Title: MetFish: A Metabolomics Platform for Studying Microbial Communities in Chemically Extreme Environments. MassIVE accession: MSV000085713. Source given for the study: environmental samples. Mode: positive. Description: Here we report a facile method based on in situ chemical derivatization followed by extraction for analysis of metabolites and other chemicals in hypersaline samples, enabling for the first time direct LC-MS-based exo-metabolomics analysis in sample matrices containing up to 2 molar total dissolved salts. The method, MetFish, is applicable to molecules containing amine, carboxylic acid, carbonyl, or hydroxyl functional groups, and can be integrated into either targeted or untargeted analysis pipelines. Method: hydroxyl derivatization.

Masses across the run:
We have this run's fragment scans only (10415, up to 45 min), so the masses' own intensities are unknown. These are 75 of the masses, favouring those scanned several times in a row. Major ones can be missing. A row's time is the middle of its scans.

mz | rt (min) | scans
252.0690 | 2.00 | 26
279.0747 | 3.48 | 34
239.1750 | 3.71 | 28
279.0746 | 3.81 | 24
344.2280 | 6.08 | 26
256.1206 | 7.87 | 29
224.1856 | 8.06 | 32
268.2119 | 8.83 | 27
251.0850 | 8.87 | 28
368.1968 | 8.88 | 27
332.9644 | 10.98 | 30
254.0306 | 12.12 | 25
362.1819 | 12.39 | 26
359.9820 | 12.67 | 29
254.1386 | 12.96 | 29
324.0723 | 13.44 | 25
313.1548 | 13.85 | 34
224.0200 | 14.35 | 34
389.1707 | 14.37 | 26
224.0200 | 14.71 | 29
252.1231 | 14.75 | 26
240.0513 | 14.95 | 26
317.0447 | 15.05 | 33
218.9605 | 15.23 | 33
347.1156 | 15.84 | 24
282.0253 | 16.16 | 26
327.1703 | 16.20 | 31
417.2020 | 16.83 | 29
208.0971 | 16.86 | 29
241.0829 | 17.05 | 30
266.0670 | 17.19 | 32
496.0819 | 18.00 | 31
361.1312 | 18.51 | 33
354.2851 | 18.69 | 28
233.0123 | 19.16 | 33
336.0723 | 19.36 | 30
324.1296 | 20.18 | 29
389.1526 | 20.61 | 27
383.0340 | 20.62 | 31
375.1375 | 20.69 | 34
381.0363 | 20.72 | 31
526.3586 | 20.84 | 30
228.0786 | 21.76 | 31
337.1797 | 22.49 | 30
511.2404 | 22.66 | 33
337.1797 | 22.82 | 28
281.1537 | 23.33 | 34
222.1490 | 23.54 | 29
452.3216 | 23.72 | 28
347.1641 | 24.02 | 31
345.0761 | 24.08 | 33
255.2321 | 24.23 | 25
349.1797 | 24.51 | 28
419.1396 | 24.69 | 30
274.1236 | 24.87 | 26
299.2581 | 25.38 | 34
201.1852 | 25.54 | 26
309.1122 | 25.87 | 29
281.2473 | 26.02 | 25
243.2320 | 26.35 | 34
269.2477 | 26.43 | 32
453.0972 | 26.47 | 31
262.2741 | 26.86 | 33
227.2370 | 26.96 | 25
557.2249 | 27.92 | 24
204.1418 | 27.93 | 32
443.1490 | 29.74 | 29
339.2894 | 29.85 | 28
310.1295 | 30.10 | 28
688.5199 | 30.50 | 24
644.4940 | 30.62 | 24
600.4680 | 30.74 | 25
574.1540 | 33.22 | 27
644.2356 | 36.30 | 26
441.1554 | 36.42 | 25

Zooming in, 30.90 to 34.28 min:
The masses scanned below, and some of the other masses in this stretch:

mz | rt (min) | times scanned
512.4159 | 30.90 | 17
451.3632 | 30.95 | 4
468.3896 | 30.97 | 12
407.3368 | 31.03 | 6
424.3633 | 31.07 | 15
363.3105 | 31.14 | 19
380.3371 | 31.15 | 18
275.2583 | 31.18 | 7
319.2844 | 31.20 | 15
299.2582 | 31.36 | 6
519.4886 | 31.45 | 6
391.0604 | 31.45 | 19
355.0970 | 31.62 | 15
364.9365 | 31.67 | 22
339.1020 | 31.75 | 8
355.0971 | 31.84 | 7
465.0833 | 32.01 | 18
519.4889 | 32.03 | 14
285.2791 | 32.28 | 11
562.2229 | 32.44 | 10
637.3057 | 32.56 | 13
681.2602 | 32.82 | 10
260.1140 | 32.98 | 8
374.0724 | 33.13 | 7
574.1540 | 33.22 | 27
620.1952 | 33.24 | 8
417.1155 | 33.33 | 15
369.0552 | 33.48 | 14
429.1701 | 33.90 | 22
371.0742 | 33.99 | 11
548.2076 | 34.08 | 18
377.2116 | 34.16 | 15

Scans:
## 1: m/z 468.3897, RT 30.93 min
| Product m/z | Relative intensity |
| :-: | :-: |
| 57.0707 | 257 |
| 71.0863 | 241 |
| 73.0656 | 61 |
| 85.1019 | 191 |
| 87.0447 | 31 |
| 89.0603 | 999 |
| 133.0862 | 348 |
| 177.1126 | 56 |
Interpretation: Likely formula C24H50O7 ([M+NH4]+, ion C24H54NO7+). Confidence 0.98.
Peak assignments:
- 85.1019 = C6H13+
- 73.0656 = C4H9O+
- 71.0863 = C5H11+
- 57.0707 = C4H9+
Candidates for C24H50O7 [M+NH4]+, with the chance of each:
- Hexaethylene glycol monododecyl ether, CCCCCCCCCCCCOCCOCCOCCOCCOCCOCCO (54%)
- other (46%)

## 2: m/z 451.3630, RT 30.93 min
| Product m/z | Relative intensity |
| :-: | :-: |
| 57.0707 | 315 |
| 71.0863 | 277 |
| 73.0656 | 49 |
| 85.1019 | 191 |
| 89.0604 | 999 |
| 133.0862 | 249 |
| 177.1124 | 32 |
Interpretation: Appears at about the same time as scan 1, and together they fit one molecule, C24H50O7, as [M+NH4]+ there and [M+H]+ here. The ion is then C24H51O7+.
Peak assignments:
- 85.1019 = C6H13+
- 73.0656 = C4H9O+
- 71.0863 = C5H11+
- 57.0707 = C4H9+

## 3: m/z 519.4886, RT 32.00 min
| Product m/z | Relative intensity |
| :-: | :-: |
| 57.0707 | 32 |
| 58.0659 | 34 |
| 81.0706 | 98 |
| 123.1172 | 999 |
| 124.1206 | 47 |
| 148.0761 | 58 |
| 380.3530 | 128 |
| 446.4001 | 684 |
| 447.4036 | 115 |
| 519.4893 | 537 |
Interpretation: Tentative composition C33H63N2O2+. Confidence 0.79.
Peak assignments:
- 519.4893 = C33H63N2O2+ (precursor)
- 446.4001 = C29H52NO2+
- 380.3530 = C24H46NO2+
- 148.0761 = C9H10NO+
- 123.1172 = C9H15+
- 81.0706 = C6H9+

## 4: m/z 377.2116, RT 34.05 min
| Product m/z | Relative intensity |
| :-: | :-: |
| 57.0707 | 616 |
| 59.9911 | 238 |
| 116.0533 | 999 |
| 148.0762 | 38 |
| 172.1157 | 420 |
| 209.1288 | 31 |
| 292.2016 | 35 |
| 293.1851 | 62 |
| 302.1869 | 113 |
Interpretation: Tentative composition C18H37N2S3+. Confidence 0.67.
Peak assignments:
- 172.1157 = C9H18NS+
- 116.0533 = C5H10NS+
- 59.9911 = CH2NS+
- 57.0707 = C4H9+

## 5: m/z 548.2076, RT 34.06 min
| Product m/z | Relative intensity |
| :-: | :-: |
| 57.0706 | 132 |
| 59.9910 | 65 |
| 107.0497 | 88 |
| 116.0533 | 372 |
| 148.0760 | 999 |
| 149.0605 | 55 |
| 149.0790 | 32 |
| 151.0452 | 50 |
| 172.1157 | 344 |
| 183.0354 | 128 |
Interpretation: By mass alone: 148.0760 C9H10NO+, 107.0497 C7H7O+, 57.0706 C4H9+. Formula: undetermined. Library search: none.

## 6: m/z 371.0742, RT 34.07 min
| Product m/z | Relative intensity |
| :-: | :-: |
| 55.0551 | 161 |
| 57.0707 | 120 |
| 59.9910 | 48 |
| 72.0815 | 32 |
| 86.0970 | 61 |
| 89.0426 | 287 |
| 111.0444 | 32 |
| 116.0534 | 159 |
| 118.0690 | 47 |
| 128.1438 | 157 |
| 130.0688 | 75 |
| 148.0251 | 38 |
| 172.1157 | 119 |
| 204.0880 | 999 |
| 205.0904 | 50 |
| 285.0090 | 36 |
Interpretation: By mass alone: 128.1438 C8H18N+, 86.0970 C5H12N+. Formula: undetermined. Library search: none.

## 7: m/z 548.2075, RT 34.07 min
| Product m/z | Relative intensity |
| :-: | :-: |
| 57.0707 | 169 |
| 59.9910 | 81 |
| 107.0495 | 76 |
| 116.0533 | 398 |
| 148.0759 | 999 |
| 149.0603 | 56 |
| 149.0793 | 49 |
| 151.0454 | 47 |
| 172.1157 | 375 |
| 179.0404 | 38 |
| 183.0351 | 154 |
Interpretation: By mass alone: 148.0759 C9H10NO+, 107.0495 C7H7O+, 57.0707 C4H9+. Formula: undetermined. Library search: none.

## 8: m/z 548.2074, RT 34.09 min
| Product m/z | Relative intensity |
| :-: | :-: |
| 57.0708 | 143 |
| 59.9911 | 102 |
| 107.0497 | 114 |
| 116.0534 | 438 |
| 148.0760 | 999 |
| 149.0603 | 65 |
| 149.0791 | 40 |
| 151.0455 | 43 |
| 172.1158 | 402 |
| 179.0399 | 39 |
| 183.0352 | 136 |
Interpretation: By mass alone: 148.0760 C9H10NO+, 107.0497 C7H7O+. Formula: undetermined. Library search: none.

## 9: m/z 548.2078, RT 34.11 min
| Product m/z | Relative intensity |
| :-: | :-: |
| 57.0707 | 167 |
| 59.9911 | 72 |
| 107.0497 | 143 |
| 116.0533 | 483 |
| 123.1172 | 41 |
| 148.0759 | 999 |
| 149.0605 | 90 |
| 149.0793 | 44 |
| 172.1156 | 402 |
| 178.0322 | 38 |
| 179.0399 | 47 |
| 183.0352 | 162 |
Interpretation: By mass alone: 148.0759 C9H10NO+, 107.0497 C7H7O+. Formula: undetermined. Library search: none.

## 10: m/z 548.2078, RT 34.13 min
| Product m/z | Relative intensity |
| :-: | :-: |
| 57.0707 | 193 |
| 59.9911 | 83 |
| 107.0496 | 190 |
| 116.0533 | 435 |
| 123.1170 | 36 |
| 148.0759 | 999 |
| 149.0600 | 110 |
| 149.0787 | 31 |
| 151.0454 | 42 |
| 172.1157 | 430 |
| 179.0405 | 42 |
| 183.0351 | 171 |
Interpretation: By mass alone: 148.0759 C9H10NO+, 107.0496 C7H7O+, 57.0707 C4H9+. Formula: undetermined. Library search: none.

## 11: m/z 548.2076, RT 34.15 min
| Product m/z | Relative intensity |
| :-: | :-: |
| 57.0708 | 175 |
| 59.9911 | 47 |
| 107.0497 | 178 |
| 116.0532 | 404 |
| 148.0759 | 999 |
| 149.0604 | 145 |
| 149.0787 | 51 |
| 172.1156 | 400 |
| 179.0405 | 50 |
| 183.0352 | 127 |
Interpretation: By mass alone: 148.0759 C9H10NO+, 107.0497 C7H7O+. Formula: undetermined. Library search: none.

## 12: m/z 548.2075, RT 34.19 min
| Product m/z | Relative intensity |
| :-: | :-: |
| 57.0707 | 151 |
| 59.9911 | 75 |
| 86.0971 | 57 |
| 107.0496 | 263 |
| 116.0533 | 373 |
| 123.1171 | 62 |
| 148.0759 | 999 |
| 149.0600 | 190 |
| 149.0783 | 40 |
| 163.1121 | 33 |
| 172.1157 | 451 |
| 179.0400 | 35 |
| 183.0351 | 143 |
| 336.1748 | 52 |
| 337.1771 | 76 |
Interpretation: By mass alone: 123.1171 C9H15+, 107.0496 C7H7O+, 86.0971 C5H12N+, 57.0707 C4H9+. Formula: undetermined. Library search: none.

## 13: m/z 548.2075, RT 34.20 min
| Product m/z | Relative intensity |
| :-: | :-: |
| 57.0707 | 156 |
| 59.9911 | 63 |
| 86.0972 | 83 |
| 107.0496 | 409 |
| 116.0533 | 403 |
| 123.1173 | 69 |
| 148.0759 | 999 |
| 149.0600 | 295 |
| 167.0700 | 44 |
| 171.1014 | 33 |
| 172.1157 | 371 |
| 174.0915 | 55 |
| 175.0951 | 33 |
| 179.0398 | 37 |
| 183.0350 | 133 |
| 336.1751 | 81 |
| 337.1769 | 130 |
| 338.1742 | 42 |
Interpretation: By mass alone: 148.0759 C9H10NO+, 123.1173 C9H15+, 107.0496 C7H7O+, 86.0972 C5H12N+, 57.0707 C4H9+. Formula: undetermined. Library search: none.

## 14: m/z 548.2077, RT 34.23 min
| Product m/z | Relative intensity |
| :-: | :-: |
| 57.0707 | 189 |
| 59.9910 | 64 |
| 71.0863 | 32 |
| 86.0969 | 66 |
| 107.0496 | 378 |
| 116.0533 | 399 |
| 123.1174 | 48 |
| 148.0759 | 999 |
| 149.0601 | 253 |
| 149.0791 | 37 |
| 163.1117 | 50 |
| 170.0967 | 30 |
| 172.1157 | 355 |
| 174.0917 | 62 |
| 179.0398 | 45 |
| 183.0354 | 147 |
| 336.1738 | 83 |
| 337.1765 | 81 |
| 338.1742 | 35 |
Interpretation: By mass alone: 107.0496 C7H7O+, 86.0969 C5H12N+. Formula: undetermined. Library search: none.

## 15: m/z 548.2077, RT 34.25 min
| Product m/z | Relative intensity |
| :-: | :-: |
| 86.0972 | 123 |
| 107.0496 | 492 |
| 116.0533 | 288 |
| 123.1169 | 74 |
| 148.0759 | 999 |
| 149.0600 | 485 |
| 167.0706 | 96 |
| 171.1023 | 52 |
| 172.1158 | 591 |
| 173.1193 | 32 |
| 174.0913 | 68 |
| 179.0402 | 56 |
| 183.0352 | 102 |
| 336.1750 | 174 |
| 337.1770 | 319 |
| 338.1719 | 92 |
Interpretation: By mass alone: 171.1023 C9H15O3+, 148.0759 C9H10NO+, 107.0496 C7H7O+, 86.0972 C5H12N+. Formula: undetermined. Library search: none.

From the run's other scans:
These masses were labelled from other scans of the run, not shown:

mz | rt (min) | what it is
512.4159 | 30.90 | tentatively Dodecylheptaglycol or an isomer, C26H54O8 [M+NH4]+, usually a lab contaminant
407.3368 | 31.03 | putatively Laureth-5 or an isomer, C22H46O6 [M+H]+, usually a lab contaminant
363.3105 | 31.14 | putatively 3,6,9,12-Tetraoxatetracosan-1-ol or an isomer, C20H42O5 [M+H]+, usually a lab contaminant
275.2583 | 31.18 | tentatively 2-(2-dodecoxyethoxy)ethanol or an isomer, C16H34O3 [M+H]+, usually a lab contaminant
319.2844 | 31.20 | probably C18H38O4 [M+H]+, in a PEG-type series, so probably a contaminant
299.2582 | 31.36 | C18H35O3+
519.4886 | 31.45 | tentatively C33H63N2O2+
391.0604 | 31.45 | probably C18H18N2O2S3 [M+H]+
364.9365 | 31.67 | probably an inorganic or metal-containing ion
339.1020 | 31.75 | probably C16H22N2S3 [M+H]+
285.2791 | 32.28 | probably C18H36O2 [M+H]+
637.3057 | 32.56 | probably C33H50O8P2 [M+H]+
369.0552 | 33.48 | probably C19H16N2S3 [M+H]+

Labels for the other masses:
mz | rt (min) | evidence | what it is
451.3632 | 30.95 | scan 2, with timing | probably [M+H]+ of the molecule that gives 468.3896 (C24H50O7), in a PEG-type series, so probably a contaminant
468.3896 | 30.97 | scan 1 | probably C24H50O7 [M+NH4]+, in a PEG-type series, so probably a contaminant
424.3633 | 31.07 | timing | probably [M+NH4]+ of the molecule that gives 407.3368 (putatively Laureth-5 or an isomer), usually a lab contaminant
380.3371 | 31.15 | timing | probably [M+NH4]+ of the molecule that gives 363.3105 (putatively 3,6,9,12-Tetraoxatetracosan-1-ol or an isomer), usually a lab contaminant
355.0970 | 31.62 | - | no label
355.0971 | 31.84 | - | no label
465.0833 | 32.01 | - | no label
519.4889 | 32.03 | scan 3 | tentatively C33H63N2O2+
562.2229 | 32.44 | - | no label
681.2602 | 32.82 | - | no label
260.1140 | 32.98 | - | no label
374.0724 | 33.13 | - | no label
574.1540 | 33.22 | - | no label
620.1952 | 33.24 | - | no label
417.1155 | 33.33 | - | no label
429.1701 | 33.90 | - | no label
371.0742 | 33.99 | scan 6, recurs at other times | no label (perhaps background, or a peak's tail)
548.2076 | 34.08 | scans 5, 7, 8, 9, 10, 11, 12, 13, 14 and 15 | no label
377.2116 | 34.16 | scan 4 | tentatively C18H37N2S3+

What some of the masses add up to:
- At 30.97 min, 2 masses probably come from one molecule, C24H50O7, in a PEG-type series, so probably a contaminant: 468.3896 [M+NH4]+ and 451.3632 [M+H]+.
- At 31.03 min, 2 masses probably come from one molecule, putatively Laureth-5 or an isomer (C22H46O6), usually a lab contaminant: 407.3368 [M+H]+ and 424.3633 [M+NH4]+.
- At 31.14 min, 2 masses probably come from one molecule, putatively 3,6,9,12-Tetraoxatetracosan-1-ol or an isomer (C20H42O5), usually a lab contaminant: 363.3105 [M+H]+ and 380.3371 [M+NH4]+.